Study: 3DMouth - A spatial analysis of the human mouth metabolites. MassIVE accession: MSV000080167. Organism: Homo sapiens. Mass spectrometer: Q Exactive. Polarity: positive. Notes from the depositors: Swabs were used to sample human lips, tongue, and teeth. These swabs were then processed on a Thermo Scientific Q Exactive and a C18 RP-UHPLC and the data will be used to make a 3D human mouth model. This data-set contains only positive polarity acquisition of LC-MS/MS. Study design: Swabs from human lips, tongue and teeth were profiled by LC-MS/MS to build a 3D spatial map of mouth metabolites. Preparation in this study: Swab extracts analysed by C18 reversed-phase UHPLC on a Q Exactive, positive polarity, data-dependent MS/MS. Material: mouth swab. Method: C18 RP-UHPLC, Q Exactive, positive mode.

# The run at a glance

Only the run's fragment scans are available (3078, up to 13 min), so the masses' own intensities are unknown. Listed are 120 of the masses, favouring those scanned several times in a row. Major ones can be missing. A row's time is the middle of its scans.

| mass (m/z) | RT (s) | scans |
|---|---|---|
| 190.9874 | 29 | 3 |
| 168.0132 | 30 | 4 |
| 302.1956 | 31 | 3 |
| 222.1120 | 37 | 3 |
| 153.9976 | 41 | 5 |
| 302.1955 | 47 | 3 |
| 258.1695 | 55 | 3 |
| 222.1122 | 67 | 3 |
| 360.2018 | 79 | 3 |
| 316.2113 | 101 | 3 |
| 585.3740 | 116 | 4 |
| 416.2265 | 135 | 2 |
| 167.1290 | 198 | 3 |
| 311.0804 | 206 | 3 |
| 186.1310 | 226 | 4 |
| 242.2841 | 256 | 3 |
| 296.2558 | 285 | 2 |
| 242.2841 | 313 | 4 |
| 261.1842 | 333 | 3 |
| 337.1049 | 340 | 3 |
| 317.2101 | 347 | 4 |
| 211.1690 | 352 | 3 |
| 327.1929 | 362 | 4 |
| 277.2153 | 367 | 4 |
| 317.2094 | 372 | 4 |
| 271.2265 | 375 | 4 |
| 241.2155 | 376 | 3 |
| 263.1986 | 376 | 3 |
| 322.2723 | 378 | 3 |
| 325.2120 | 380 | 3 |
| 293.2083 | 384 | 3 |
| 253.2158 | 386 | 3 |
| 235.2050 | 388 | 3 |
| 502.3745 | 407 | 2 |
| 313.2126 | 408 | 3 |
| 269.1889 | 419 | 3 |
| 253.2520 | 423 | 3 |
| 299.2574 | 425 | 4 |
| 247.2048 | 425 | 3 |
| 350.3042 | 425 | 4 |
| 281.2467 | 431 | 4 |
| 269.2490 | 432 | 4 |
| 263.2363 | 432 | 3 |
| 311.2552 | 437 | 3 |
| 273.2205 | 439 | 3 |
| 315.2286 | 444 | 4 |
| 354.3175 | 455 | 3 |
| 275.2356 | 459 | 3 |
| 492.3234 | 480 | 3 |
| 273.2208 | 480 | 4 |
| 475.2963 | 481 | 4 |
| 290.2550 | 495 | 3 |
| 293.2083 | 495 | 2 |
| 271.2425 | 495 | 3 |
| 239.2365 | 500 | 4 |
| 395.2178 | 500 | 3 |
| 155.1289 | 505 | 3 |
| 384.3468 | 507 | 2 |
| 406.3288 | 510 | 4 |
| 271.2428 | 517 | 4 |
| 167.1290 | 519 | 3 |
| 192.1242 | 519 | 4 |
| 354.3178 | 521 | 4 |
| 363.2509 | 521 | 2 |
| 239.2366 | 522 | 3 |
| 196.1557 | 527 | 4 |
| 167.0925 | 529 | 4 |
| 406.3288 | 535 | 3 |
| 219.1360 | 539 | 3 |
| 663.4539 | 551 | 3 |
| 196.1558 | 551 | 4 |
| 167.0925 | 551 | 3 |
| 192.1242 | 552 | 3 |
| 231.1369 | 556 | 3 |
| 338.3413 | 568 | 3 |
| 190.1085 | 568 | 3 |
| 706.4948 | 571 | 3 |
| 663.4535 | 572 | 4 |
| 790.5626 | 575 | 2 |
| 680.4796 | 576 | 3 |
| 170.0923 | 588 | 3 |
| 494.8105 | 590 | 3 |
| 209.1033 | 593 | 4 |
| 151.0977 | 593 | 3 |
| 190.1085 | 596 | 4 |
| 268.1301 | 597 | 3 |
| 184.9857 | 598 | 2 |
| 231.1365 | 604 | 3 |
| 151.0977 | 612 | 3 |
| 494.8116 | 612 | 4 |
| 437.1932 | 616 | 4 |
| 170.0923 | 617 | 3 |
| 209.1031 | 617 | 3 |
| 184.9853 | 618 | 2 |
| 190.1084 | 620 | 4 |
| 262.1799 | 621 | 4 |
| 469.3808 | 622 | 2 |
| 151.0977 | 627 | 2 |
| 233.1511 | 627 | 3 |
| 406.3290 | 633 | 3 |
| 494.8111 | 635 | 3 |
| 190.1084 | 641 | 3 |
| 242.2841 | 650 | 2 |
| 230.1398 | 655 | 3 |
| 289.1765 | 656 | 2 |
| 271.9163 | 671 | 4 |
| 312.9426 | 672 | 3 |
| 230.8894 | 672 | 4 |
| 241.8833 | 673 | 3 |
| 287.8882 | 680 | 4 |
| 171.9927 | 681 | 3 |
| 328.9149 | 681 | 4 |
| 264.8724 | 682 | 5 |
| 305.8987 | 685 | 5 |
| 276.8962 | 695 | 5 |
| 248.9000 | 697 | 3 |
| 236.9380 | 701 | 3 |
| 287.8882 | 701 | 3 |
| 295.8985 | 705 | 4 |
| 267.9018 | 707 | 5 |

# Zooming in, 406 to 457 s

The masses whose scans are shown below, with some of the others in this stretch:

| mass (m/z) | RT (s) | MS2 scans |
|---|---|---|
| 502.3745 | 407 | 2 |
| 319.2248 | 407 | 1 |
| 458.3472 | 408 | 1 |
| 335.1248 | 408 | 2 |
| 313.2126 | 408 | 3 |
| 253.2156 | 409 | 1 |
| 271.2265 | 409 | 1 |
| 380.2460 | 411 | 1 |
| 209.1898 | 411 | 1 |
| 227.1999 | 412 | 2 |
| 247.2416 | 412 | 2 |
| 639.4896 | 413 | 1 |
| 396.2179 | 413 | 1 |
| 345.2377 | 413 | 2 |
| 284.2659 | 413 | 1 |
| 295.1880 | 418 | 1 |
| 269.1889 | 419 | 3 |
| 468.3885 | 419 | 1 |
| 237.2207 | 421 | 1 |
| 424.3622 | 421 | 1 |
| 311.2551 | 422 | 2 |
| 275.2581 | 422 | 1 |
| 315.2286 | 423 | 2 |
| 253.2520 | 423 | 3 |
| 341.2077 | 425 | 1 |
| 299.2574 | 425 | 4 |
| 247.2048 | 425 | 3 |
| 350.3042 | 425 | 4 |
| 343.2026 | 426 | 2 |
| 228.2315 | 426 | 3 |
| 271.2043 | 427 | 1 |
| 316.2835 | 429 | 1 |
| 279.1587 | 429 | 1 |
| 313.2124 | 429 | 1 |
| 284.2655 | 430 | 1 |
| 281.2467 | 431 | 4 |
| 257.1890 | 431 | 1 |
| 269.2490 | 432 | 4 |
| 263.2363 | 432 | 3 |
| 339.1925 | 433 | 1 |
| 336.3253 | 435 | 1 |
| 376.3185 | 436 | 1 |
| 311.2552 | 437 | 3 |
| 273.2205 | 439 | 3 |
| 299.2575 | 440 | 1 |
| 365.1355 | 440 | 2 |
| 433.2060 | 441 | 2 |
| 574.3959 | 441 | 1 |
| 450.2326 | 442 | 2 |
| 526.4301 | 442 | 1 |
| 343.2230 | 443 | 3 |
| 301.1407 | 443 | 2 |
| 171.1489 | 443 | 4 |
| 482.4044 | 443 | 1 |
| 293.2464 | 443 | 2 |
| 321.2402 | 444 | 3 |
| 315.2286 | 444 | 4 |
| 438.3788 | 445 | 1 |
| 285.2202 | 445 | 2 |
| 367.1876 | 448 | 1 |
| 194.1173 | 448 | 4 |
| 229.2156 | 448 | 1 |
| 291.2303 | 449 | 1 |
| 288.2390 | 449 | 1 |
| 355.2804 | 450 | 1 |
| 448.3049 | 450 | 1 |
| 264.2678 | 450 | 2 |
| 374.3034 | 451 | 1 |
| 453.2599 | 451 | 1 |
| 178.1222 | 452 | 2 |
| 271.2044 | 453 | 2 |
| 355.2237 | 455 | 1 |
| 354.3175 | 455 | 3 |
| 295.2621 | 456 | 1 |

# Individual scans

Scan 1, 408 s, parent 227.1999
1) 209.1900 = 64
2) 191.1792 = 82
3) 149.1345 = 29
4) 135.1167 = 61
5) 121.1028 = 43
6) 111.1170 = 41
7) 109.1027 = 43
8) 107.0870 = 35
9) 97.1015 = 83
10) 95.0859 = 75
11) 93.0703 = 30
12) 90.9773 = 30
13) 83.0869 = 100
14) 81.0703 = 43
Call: Composition C14H27O2+; not identified further. Another ion of the same compound would help confirm this. Confidence 0.98.

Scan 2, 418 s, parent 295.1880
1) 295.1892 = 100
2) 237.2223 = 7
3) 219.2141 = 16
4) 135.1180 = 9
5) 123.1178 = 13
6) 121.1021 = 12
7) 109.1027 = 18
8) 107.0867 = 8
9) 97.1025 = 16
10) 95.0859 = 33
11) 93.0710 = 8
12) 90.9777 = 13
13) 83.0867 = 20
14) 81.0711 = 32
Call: Composition C15H28NaO4+; not identified further. Another ion of the same compound would help confirm this. Confidence 0.93.

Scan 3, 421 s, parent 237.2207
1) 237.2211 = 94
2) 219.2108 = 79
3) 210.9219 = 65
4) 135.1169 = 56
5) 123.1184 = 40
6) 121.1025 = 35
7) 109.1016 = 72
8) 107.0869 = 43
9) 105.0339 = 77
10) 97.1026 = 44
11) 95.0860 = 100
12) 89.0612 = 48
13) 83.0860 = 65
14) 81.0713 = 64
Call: Fragment formulas: 219.2108 C16H27+, 135.1169 C10H15+, 109.1016 C8H13+, 97.1026 C7H13+, 95.0860 C7H11+, 83.0860 C6H11+. Composition C16H29O+; not identified further. Confidence 1.00.

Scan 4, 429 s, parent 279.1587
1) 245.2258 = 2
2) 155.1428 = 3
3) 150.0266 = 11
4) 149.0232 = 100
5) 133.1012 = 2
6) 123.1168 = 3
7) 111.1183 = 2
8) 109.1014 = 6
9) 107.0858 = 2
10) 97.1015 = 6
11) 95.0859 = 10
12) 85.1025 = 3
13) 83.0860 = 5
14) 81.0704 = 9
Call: Level 3: C16H22O4 | [M+H]+ | Dibutyl phthalate or isomer | O(CCCC)C(=O)c1ccccc1C(=O)OCCCC. Compound class: Benzenoids / Benzene and substituted derivatives.

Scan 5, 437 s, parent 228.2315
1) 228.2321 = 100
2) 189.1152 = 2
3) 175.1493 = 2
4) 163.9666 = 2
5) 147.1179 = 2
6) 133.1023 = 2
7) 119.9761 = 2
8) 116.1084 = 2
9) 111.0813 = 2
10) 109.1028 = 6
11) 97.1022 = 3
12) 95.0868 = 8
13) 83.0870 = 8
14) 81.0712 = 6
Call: Best ion formula, uncertain: C14H30NO+. This scan alone may not settle the call.

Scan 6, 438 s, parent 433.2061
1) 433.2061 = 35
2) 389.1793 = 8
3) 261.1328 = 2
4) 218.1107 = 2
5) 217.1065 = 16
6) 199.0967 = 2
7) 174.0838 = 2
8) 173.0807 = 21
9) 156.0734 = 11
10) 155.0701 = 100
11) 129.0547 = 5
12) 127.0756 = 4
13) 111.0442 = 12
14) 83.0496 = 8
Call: Fragments: 173.0807 C8H13O4+, 155.0701 C8H11O3+. Tentatively 1,4,7,14,17,20-hexaoxacyclohexacosane-8,13,21,26-tetrone, O=C1CCCCC(=O)OCCOCCOC(=O)CCCCC(=O)OCCOCCO1 (C20H32O10, [M+H]+). Confidence 0.67. Class: Carboxylic acids and derivatives.
Possible structures for C20H32O10 [M+H]+ (probability): 0.67 1,4,7,14,17,20-hexaoxacyclohexacosane-8,13,21,26-tetrone, O=C1CCCCC(=O)OCCOCCOC(=O)CCCCC(=O)OCCOCCO1; 0.33 none of these

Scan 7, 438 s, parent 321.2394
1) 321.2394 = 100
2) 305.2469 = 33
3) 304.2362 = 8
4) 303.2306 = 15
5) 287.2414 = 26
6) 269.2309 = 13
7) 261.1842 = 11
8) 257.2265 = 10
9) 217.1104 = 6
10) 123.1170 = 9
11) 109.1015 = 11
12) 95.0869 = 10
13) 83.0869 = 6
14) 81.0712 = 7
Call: Best ion formula, uncertain: C18H34NaO3+. This scan alone may not settle the call.

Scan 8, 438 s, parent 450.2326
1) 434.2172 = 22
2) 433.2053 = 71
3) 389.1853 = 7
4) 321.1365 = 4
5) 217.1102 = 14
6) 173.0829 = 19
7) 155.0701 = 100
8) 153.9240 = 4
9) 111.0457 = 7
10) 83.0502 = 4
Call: [M+NH4]+ of C20H32O10, probably 1,4,7,14,17,20-hexaoxacyclohexacosane-8,13,21,26-tetrone, O=C1CCCCC(=O)OCCOCCOC(=O)CCCCC(=O)OCCOCCO1. Confidence 0.73. Class: Carboxylic acids and derivatives.
Possible structures for C20H32O10 [M+NH4]+ (probability): 0.73 1,4,7,14,17,20-hexaoxacyclohexacosane-8,13,21,26-tetrone, O=C1CCCCC(=O)OCCOCCOC(=O)CCCCC(=O)OCCOCCO1; 0.27 none of these

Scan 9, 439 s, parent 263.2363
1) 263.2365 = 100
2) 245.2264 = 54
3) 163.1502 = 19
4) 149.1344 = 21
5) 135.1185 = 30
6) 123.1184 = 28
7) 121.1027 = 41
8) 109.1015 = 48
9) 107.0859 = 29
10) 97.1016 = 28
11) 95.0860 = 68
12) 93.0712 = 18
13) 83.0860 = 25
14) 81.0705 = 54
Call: Assigned ions: 245.2264 C18H29+, 95.0860 C7H11+. Composition C18H31O+; not identified further. Confidence 1.00. Class: Fatty Acyls.

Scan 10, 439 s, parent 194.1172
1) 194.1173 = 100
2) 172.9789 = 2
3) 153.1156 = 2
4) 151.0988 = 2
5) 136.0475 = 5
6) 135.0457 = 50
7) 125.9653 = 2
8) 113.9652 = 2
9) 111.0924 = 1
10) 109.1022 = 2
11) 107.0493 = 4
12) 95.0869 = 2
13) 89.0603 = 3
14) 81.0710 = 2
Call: Peaks explained: 107.0493 C7H7O+, 95.0869 C7H11+. Composition C11H16NO2+; not identified further.

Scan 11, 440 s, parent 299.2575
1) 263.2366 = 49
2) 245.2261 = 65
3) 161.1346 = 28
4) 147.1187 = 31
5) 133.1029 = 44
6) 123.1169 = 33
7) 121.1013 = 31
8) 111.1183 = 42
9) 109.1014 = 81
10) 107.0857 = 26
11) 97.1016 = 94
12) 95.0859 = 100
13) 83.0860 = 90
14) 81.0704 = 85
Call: Fragment formulas: 97.1016 C7H13+, 95.0859 C7H11+. C18H35O3+; most likely C18H34O3 as [M+H]+. No structure assigned. Confidence 0.81.
Possible structures for C18H34O3 [M+H]+ (probability): 0.31 FA 18:1+1O, CCCCCCCCC1OC1CCCCCCCC(=O)O; 0.05 10-Oxooctadecanoic acid, CCCCCCCCC(=O)CCCCCCCCC(=O)O; 0.04 12-Oxooctadecanoic acid, CCCCCCC(=O)CCCCCCCCCCC(=O)O; 0.60 none of these

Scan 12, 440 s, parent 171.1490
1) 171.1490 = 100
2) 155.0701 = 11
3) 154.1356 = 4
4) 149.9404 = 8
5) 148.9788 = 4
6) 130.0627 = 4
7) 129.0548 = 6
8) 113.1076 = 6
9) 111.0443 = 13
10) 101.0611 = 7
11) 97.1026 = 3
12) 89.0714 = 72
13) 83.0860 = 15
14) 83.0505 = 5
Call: C9H19N2O+; most likely C9H18N2O as [M+H]+. No structure assigned. Confidence 0.74.

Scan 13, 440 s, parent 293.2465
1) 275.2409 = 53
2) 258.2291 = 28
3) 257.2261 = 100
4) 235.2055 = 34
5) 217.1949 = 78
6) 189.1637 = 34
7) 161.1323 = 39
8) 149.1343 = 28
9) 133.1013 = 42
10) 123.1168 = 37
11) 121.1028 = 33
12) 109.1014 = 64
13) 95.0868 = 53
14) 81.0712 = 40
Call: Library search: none. No formula scored well. Losses from the precursor: 2 H2O to 257.2261. Fragments with one fitting formula: 133.1013 C10H13+, 123.1168 C9H15+, 109.1014 C8H13+.

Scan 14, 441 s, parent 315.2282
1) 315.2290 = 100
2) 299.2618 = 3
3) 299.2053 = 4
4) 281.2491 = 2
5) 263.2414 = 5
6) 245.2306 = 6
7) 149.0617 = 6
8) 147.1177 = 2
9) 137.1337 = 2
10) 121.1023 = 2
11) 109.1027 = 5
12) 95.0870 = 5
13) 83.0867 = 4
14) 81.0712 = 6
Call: Composition C19H32NaO2+; not identified further. Another ion of the same compound would help confirm this.

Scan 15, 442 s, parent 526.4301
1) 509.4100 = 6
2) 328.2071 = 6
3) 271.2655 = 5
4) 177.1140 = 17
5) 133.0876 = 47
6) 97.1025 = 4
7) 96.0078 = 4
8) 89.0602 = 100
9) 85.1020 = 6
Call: C27H60NO8+; most likely C27H56O8 as [M+NH4]+. No structure assigned. Confidence 0.94. Class: Organooxygen compounds.
Possible structures for C27H56O8 [M+NH4]+ (probability): 0.19 CCCCCCCCCCCCCOCCOCCOCCOCCOCCOCCOCCO; 0.10 CCCCCCCCCCCC(C)OCCOCCOCCOCCOCCOCCOCCO (in silico); 0.71 none of these

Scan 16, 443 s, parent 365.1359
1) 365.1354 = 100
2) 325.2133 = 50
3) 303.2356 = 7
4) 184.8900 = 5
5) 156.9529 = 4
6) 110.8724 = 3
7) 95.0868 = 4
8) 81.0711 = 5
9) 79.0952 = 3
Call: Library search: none. No formula scored well. Fragments with one fitting formula: 95.0868 C7H11+, 81.0711 C6H9+.

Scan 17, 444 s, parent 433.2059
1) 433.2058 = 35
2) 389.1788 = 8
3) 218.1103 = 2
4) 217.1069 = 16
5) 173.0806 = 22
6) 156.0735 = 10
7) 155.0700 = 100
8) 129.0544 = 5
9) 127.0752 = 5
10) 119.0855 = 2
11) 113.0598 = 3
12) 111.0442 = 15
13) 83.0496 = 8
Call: Tentatively Lactone G (AA-DEG), O=C1CCCCC(=O)OCCOCCO1 (C10H16O5, [2M+H]+). Another ion of the same compound would help confirm this. Confidence 0.58.

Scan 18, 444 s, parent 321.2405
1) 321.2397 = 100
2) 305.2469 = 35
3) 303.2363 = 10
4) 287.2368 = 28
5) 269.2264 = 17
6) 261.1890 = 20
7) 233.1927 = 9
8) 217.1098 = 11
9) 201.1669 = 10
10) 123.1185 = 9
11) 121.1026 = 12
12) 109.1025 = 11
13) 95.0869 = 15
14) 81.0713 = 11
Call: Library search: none. No formula scored well. Fragments with one fitting formula: 109.1025 C8H13+.

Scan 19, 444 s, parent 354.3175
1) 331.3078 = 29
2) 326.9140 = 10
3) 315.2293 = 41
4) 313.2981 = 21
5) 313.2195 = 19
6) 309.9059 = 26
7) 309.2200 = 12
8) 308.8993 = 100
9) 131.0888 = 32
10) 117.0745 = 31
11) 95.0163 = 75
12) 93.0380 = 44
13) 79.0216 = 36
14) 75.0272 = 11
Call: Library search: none. No formula scored well.

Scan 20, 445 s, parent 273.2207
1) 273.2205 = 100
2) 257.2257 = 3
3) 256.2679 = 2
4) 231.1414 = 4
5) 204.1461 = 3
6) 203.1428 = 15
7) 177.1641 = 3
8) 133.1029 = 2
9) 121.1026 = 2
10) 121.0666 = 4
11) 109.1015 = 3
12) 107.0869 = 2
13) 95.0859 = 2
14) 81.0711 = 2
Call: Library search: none. No formula scored well. Fragments with one fitting formula: 121.1026 C9H13+, 109.1015 C8H13+, 95.0859 C7H11+, 81.0711 C6H9+.

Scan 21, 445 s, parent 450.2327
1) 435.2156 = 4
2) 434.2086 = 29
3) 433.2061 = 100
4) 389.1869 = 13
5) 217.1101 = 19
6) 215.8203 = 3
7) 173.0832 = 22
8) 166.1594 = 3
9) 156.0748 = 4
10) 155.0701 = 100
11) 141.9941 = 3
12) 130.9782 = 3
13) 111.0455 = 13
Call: Composition C20H36NO10+; not identified further. Another ion of the same compound would help confirm this.

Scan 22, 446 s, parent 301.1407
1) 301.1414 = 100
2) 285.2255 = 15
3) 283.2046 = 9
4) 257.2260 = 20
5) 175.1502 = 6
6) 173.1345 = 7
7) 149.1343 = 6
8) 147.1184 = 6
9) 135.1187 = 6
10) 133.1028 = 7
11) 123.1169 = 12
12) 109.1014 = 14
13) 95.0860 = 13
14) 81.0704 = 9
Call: Composition C16H22NaO4+; not identified further. Another ion of the same compound would help confirm this.

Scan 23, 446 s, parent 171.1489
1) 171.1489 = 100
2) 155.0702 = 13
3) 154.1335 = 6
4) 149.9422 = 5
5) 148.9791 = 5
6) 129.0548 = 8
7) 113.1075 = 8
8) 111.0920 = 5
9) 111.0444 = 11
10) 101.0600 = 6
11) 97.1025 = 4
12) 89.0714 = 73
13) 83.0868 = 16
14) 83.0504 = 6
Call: C9H19N2O+; most likely C9H18N2O as [M+H]+. No structure assigned. Confidence 0.73.

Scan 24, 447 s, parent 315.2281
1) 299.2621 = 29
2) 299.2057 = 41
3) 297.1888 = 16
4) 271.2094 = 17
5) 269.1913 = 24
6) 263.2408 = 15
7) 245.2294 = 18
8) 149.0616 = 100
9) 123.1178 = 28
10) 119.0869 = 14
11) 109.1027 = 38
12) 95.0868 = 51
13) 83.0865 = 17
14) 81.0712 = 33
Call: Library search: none. No formula scored well. Fragments with one fitting formula: 123.1178 C9H15+, 95.0868 C7H11+, 83.0865 C6H11+.

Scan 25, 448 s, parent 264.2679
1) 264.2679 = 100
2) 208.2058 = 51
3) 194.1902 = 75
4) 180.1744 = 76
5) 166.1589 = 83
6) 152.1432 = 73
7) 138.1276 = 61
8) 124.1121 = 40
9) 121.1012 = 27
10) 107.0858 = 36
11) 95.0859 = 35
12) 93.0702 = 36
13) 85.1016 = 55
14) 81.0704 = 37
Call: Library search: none. No formula scored well. Losses from the precursor: C4H8 to 208.2058. Fragments with one fitting formula: 166.1589 C11H20N+, 152.1432 C10H18N+, 138.1276 C9H16N+, 124.1121 C8H14N+, 85.1016 C6H13+.

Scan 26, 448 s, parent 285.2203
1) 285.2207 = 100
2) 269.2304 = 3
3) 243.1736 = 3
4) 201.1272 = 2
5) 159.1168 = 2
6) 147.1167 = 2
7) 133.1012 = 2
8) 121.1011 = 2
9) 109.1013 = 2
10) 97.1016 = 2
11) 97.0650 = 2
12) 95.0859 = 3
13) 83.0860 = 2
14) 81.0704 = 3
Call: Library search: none. No formula scored well. Fragments with one fitting formula: 147.1167 C11H15+, 121.1011 C9H13+, 109.1013 C8H13+, 95.0859 C7H11+, 81.0704 C6H9+.

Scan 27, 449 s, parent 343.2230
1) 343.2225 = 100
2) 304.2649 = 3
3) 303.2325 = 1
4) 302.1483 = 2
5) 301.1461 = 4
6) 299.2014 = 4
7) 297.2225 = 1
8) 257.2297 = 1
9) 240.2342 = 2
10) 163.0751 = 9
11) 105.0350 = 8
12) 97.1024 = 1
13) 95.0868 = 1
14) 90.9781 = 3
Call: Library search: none. No formula scored well. Fragments with one fitting formula: 97.1024 C7H13+, 95.0868 C7H11+.

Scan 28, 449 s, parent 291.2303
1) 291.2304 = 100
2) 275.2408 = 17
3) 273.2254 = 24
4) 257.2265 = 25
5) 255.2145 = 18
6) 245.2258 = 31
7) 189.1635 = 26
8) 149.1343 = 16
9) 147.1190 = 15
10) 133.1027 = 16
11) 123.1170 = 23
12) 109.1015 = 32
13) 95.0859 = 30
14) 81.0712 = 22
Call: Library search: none. No formula scored well. Losses from the precursor: CH2O2 to 245.2258. Fragments with one fitting formula: 123.1170 C9H15+, 109.1015 C8H13+, 95.0859 C7H11+.

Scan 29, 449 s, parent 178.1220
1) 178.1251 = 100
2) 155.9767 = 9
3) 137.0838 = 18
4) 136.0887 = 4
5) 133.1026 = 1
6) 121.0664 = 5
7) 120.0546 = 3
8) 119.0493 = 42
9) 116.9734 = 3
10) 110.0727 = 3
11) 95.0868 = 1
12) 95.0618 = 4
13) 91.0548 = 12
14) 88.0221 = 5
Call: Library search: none. Candidate ion formulas, none certain: C11H16NO+ 0.63. The first would be C11H15NO as [M+H]+. Losses from the precursor: C3H9N to 119.0493. Fragments with one fitting formula: 91.0548 C7H7+.

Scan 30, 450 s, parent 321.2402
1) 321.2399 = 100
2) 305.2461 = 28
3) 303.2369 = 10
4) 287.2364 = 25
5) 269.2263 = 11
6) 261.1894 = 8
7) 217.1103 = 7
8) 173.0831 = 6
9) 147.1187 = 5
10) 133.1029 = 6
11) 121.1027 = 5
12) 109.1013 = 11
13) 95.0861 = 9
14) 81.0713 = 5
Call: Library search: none. No formula scored well. Fragments with one fitting formula: 109.1013 C8H13+, 95.0861 C7H11+.

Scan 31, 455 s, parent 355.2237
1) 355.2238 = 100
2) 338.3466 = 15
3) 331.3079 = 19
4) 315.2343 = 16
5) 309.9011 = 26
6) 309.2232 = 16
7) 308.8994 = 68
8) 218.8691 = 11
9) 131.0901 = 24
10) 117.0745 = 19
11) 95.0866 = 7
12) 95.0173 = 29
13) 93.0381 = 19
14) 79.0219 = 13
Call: Best ion formula, uncertain: C16H36O6P+. The call may need more than this one scan.

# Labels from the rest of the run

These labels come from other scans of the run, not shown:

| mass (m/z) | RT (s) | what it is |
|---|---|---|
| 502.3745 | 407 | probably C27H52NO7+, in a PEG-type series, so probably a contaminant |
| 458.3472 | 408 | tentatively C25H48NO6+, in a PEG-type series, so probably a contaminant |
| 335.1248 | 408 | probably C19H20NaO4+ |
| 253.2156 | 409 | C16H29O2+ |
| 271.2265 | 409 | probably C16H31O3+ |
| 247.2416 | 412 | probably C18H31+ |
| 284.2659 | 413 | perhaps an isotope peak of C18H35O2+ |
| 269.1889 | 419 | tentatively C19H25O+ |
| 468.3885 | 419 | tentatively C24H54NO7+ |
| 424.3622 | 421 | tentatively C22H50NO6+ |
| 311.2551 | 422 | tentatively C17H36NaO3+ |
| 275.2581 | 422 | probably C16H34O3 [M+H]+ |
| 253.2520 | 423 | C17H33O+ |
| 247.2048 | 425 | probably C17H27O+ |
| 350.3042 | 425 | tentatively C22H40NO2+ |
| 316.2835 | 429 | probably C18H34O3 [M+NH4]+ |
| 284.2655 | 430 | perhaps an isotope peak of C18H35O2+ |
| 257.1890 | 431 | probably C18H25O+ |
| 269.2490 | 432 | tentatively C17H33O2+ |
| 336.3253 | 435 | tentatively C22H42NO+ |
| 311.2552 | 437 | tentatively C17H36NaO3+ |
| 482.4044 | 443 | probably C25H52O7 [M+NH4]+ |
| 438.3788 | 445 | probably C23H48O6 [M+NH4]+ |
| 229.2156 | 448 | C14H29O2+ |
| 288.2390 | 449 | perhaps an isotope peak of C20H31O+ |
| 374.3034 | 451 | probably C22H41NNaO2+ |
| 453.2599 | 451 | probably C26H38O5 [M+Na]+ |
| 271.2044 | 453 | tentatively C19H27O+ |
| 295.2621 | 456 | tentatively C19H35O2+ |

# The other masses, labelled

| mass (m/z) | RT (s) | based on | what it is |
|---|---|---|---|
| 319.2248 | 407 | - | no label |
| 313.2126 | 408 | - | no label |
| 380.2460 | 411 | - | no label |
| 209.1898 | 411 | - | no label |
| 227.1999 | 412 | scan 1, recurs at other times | probably C14H27O2+ (perhaps background, or a peak's tail) |
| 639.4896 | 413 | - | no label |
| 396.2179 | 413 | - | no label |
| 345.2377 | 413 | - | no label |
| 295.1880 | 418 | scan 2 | probably C15H28NaO4+ |
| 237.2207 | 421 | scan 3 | C16H29O+ |
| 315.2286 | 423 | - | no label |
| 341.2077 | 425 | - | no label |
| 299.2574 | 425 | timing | probably [M+H]+ of the molecule that gives 316.2835 (C18H34O3) |
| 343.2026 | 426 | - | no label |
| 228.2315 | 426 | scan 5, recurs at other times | tentatively C14H30NO+ (perhaps background, or a peak's tail) |
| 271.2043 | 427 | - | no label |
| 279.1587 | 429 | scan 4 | tentatively Dibutyl phthalate or an isomer, C16H22O4 [M+H]+, usually a lab contaminant |
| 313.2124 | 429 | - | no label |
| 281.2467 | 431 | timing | probably [M+H-H2O]+ of the molecule that gives 316.2835 (C18H34O3) |
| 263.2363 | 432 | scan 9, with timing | probably [M+H-2H2O]+ of the molecule that gives 316.2835 (C18H34O3) |
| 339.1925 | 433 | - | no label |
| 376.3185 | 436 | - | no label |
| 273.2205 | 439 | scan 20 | no label |
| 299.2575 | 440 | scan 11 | probably C18H34O3 [M+H]+ |
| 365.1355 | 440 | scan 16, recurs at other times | no label (perhaps background, or a peak's tail) |
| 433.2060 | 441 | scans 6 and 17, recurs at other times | tentatively 1,4,7,14,17,20-hexaoxacyclohexacosane-8,13,21,26-tetrone, C20H32O10 [M+H]+, usually a lab contaminant (perhaps background, or a peak's tail) |
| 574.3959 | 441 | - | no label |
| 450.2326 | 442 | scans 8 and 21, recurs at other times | likely 1,4,7,14,17,20-hexaoxacyclohexacosane-8,13,21,26-tetrone, C20H32O10 [M+NH4]+, usually a lab contaminant (perhaps background, or a peak's tail) |
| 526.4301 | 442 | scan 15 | probably C27H56O8 [M+NH4]+ |
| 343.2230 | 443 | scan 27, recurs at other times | no label (perhaps background, or a peak's tail) |
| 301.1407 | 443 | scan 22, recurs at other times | probably C16H22NaO4+ (perhaps background, or a peak's tail) |
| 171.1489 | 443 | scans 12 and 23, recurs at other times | probably C9H18N2O [M+H]+ (perhaps background, or a peak's tail) |
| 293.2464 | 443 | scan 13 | no label |
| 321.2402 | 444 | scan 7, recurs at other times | tentatively C18H34NaO3+ (perhaps background, or a peak's tail) |
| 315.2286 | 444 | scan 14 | probably C19H32NaO2+ |
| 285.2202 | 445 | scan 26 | no label |
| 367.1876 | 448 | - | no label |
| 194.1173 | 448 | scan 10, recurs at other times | probably C11H16NO2+ (perhaps background, or a peak's tail) |
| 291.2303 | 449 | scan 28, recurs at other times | no label (perhaps background, or a peak's tail) |
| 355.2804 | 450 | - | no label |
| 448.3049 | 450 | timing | probably [M+NH4]+ of the molecule that gives 453.2599 (C26H38O5) |
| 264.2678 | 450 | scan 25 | no label |
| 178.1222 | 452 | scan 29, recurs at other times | no label (perhaps background, or a peak's tail) |
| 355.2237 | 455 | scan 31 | tentatively C16H36O6P+ |
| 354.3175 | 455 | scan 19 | no label |

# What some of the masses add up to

- At 429 s, 4 masses probably come from one molecule, C18H34O3: 316.2835 [M+NH4]+, 299.2574 [M+H]+, 281.2467 [M+H-H2O]+ and 263.2363 [M+H-2H2O]+.
- At 451 s, 2 masses probably come from one molecule, C26H38O5: 453.2599 [M+Na]+ and 448.3049 [M+NH4]+.